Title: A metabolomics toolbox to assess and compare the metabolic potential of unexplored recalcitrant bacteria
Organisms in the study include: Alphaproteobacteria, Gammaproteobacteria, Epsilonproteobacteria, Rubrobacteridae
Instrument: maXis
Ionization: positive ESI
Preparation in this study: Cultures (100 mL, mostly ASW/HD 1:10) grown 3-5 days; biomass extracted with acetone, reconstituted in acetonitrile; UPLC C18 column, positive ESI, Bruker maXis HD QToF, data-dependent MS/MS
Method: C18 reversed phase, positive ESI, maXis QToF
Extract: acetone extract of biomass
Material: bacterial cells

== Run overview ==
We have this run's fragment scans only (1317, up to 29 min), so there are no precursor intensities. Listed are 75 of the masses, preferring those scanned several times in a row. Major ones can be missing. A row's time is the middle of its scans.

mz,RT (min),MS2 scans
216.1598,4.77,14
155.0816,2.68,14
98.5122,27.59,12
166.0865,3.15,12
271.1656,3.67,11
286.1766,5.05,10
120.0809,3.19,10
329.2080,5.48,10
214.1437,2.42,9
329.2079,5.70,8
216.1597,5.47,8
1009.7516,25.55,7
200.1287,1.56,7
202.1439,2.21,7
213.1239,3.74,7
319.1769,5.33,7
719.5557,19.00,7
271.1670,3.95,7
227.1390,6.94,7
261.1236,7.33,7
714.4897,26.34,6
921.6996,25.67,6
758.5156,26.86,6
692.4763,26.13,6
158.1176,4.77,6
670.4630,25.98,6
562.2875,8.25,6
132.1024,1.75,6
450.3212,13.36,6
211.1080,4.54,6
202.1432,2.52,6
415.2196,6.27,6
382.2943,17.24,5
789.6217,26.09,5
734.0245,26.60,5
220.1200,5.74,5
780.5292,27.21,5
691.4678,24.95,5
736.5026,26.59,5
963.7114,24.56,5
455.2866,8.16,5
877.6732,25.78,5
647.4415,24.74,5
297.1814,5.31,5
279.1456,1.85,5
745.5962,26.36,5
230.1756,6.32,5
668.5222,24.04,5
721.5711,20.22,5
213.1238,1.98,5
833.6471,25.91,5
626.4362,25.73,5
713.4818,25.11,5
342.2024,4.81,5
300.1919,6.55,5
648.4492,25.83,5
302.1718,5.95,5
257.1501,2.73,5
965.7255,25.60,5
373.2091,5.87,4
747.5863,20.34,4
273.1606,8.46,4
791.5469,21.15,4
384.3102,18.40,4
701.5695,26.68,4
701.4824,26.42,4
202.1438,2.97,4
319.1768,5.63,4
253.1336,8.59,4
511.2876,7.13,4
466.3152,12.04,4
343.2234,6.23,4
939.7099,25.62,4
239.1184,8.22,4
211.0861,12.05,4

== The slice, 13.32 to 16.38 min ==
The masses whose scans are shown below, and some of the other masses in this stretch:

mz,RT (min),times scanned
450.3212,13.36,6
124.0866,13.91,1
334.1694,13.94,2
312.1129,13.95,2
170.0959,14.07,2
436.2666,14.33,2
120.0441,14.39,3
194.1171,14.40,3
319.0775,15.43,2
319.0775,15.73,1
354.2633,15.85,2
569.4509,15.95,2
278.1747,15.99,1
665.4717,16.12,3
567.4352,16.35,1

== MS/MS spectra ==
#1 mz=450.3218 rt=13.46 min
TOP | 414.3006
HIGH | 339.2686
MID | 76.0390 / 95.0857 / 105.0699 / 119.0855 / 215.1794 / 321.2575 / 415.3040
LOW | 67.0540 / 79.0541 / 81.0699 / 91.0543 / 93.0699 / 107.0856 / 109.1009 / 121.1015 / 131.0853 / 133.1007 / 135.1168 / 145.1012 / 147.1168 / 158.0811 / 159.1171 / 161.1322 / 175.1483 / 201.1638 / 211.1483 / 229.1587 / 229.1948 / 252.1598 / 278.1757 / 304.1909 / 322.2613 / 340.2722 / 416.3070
Glycoursodeoxycholic acid, CC(CCC(=O)NCC(=O)O)C1CCC2C3C(O)CC4CC(O)CCC4(C)C3CCC12C or a close isomer (C26H43NO5, [M+H]+). Class: Steroids and steroid derivatives. This scan alone may not settle the call.
Annotated peaks: 67.0540 C5H7+ | 76.0390 C2H6NO2+ | 79.0541 C6H7+ | 81.0699 C6H9+ | 91.0543 C7H7+ | 93.0699 C7H9+ | 95.0857 C7H11+ | 105.0699 C8H9+ | 107.0856 C8H11+ | 109.1009 C8H13+ | 119.0855 C9H11+ | 121.1015 C9H13+ | 131.0853 C10H11+ | 133.1007 C10H13+ | 135.1168 C10H15+ | 145.1012 C11H13+ | 147.1168 C11H15+ | 158.0811 C7H12NO3+ | 159.1171 C12H15+ | 161.1322 C12H17+ | 175.1483 C13H19+ | 201.1638 C15H21+ | 211.1483 C16H19+ | 215.1794 C16H23+ | 229.1587 C16H21O+ | 229.1948 C17H25+ | 252.1598 C14H22NO3+ | 278.1757 C16H24NO3+ | 304.1909 C18H26NO3+ | 321.2575 C24H33+ | 339.2686 C24H35O+ | 414.3006 C26H40NO3+ loss of 2 H2O
Possible structures for C26H43NO5 [M+H]+ (probability): Glycoursodeoxycholic acid, CC(CCC(=O)NCC(=O)O)C1CCC2C3C(O)CC4CC(O)CCC4(C)C3CCC12C 18% | Glycohyodeoxycholic acid, CC(CCC(=O)NCC(=O)O)C1CCC2C3CC(O)C4CC(O)CCC4(C)C3CCC12C 7% | glycodeoxycholic acid, CC(CCC(=O)NCC(=O)O)C1CCC2C3CCC4CC(O)CCC4(C)C3CC(O)C12C 7% | not listed 68%

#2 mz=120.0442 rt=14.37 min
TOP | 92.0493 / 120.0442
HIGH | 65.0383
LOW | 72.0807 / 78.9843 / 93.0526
[M+H-H2O]+ of C7H7NO2; probably 2-Aminobenzoic acid, Nc1ccccc1C(=O)O or a near isomer.
Annotated peaks: 65.0383 C5H5+ loss of C2HNO | 92.0493 C6H6N+ loss of CO | 120.0442 C7H6NO+ precursor
Possible structures for C7H7NO2 [M+H-H2O]+ (probability): 2-Aminobenzoic acid, Nc1ccccc1C(=O)O 24% | not listed 76%

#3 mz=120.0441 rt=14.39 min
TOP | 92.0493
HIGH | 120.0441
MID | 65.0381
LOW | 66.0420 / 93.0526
[M+H-H2O]+ of C7H7NO2; probably 2-Aminobenzoic acid, Nc1ccccc1C(=O)O or a near isomer.
Annotated peaks: 65.0381 C5H5+ loss of C2HNO | 92.0493 C6H6N+ loss of CO | 120.0441 C7H6NO+ precursor
Possible structures for C7H7NO2 [M+H-H2O]+ (probability): 2-Aminobenzoic acid, Nc1ccccc1C(=O)O 24% | not listed 76%

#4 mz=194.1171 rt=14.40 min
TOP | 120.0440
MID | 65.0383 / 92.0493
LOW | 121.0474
Likely formula C11H15NO2 ([M+H]+, ion C11H16NO2+). Class: Benzene and substituted derivatives.
Annotated peaks: 65.0383 C5H5+ | 92.0493 C6H6N+ | 120.0440 C7H6NO+ loss of C4H10O

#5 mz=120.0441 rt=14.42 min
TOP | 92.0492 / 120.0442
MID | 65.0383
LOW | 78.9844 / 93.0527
[M+H-H2O]+ of C7H7NO2; probably 2-Aminobenzoic acid, Nc1ccccc1C(=O)O or a near isomer.
Annotated peaks: 65.0383 C5H5+ loss of C2HNO | 92.0492 C6H6N+ loss of CO | 120.0442 C7H6NO+ precursor
Possible structures for C7H7NO2 [M+H-H2O]+ (probability): 2-Aminobenzoic acid, Nc1ccccc1C(=O)O 24% | not listed 76%

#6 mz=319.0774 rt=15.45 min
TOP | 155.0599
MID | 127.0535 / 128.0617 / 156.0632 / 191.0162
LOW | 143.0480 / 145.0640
Ion formula probably C20H15O2S+. Some main peaks are unassigned, so the spectrum may be mixed.

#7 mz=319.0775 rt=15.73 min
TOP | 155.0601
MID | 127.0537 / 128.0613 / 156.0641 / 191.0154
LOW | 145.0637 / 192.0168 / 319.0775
Ion formula probably C20H15O2S+. Some main peaks are unassigned, so the spectrum may be mixed.

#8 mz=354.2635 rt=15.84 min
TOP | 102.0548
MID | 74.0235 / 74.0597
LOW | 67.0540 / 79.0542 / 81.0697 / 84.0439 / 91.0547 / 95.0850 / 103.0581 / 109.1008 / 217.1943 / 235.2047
Tentatively the lipid FA 16:1;O amide of homoserine lactone (C20H35NO4, [M+H]+).
Annotated peaks: 67.0540 C5H7+ | 74.0235 C2H4NO2+ | 74.0597 C3H8NO+ | 81.0697 C6H9+ | 84.0439 C4H6NO+ | 95.0850 C7H11+ | 102.0548 C4H8NO2+ | 109.1008 C8H13+

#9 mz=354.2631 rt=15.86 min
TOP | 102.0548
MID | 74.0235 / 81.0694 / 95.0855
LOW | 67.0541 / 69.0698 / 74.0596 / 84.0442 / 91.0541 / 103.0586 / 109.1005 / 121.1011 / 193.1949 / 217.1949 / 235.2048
Tentatively the lipid FA 16:1;O amide of homoserine lactone (C20H35NO4, [M+H]+).
Annotated peaks: 67.0541 C5H7+ | 74.0235 C2H4NO2+ | 74.0596 C3H8NO+ | 81.0694 C6H9+ | 84.0442 C4H6NO+ | 95.0855 C7H11+ | 102.0548 C4H8NO2+ | 217.1949 C16H25+

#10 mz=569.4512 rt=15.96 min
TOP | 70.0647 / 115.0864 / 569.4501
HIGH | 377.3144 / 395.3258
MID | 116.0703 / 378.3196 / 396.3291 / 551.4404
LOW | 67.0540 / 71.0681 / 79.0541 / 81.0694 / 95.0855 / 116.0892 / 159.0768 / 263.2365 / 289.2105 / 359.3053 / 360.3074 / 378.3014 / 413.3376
Likely formula C32H60N2O6 ([M+H]+, ion C32H61N2O6+). Class: Carboxylic acids and derivatives.
Annotated peaks: 67.0540 C5H7+ | 70.0647 C4H8N+ | 81.0694 C6H9+ | 95.0855 C7H11+ | 115.0864 C5H11N2O+ | 116.0703 C5H10NO2+ | 159.0768 C6H11N2O3+ | 263.2365 C18H31O+ | 289.2105 C14H29N2O4+ | 377.3144 C23H41N2O2+ | 378.3014 C23H40NO3+ | 395.3258 C23H43N2O3+ | 413.3376 C23H45N2O4+ | 551.4404 C32H59N2O5+ loss of H2O | 569.4501 C32H61N2O6+ precursor

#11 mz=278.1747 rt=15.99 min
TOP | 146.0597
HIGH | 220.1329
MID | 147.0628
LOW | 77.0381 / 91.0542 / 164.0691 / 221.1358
Likely formula C16H23NO3 ([M+H]+, ion C16H24NO3+).
Annotated peaks: 77.0381 C6H5+ | 91.0542 C7H7+ | 146.0597 C9H8NO+ | 220.1329 C13H18NO2+ loss of C3H6O
Possible structures for C16H23NO3 [M+H]+ (probability): CCCC(CCO)COc1cccc(C(O)CC#N)c1 13% | 3-hydroxy-3-(1-hydroxyheptyl)-2-methylisoindol-1-one, CCCCCCC(O)C1(O)c2ccccc2C(=O)N1C 3% | not listed 84%

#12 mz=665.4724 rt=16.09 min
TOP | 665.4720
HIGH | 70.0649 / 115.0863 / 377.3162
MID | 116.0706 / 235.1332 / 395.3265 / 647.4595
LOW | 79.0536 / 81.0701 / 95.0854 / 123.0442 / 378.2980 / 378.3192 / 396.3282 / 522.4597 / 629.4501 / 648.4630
Ranked ion formulas (unconfirmed): C37H65N2O8+, score 0.58. The first would be C37H64N2O8 as [M+H]+. Under C37H65N2O8+: peaks explained: 647.4595 C37H63N2O7+, 629.4501 C37H61N2O6+, 395.3265 C23H43N2O3+, 377.3162 C23H41N2O2+, 235.1332 C14H19O3+, 123.0442 C7H7O2+, 116.0706 C5H10NO2+, 115.0863 C5H11N2O+, 95.0854 C7H11+, 81.0701 C6H9+, 79.0536 C6H7+, 70.0649 C4H8N+. Mass differences fit H2O to 647.4595.

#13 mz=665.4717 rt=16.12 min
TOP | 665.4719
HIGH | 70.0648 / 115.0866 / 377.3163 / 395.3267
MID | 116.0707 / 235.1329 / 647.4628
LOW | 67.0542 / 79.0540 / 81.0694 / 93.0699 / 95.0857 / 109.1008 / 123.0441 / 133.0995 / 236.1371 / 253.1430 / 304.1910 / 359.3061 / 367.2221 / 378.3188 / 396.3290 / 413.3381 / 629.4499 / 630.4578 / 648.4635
Ranked ion formulas (unconfirmed): C37H65N2O8+, score 0.42. Mass differences fit H2O to 647.4628. By mass alone: 116.0707 C5H10NO2+, 115.0866 C5H11N2O+, 95.0857 C7H11+, 93.0699 C7H9+, 81.0694 C6H9+, 70.0648 C4H8N+, 67.0542 C5H7+. Often a marker: 70.0648 (proline immonium); isomers are possible.

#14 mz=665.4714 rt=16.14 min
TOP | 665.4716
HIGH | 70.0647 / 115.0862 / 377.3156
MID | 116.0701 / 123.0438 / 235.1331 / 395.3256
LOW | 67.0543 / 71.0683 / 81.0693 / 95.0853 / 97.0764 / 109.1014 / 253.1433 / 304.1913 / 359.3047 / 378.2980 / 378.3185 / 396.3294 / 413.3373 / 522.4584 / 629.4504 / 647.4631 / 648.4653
Mass differences fit H2O to 647.4631. By mass alone: 116.0701 C5H10NO2+, 115.0862 C5H11N2O+, 95.0853 C7H11+, 70.0647 C4H8N+. Often a marker: 70.0647 (proline immonium); isomers are possible.

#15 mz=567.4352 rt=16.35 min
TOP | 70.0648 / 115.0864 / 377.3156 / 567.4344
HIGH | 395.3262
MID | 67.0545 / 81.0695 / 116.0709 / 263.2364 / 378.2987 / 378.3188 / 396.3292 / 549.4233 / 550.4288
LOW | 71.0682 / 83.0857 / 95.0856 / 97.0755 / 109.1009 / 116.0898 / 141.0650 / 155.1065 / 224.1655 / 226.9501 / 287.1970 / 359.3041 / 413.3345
Formula C32H58N2O6 ([M+H]+), rings plus double bonds: 5. No structure assigned.
Annotated peaks: 67.0545 C5H7+ | 70.0648 C4H8N+ | 81.0695 C6H9+ | 83.0857 C6H11+ | 95.0856 C7H11+ | 97.0755 C5H9N2+ | 109.1009 C8H13+ | 115.0864 C5H11N2O+ | 116.0709 C5H10NO2+ | 141.0650 C6H9N2O2+ | 155.1065 C9H15O2+ | 224.1655 C13H22NO2+ | 263.2364 C18H31O+ | 287.1970 C14H27N2O4+ | 359.3041 C23H39N2O+ | 377.3156 C23H41N2O2+ | 378.2987 C23H40NO3+ | 395.3262 C23H43N2O3+ | 413.3345 C23H45N2O4+ | 549.4233 C32H57N2O5+ loss of H2O | 567.4344 C32H59N2O6+ precursor

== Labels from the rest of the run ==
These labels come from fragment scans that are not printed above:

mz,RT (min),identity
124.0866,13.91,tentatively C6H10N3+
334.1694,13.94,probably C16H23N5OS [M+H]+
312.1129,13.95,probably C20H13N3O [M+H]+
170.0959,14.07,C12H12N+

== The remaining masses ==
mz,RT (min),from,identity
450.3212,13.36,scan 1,"likely Glycoursodeoxycholic acid or an isomer, C26H43NO5 [M+H]+"
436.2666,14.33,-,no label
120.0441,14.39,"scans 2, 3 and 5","likely 2-Aminobenzoic acid or an isomer, C7H7NO2 [M+H-H2O]+"
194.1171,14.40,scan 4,probably C11H15NO2 [M+H]+
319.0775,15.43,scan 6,tentatively C20H15O2S+ (the spectrum may be mixed)
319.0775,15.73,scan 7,tentatively C20H15O2S+ (the spectrum may be mixed)
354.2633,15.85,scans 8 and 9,"tentatively FA 16:1;O amide of homoserine lactone, C20H35NO4 [M+H]+"
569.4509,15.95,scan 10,probably C32H60N2O6 [M+H]+
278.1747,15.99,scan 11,probably C16H23NO3 [M+H]+
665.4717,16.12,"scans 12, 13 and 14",no label
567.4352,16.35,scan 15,probably C32H58N2O6 [M+H]+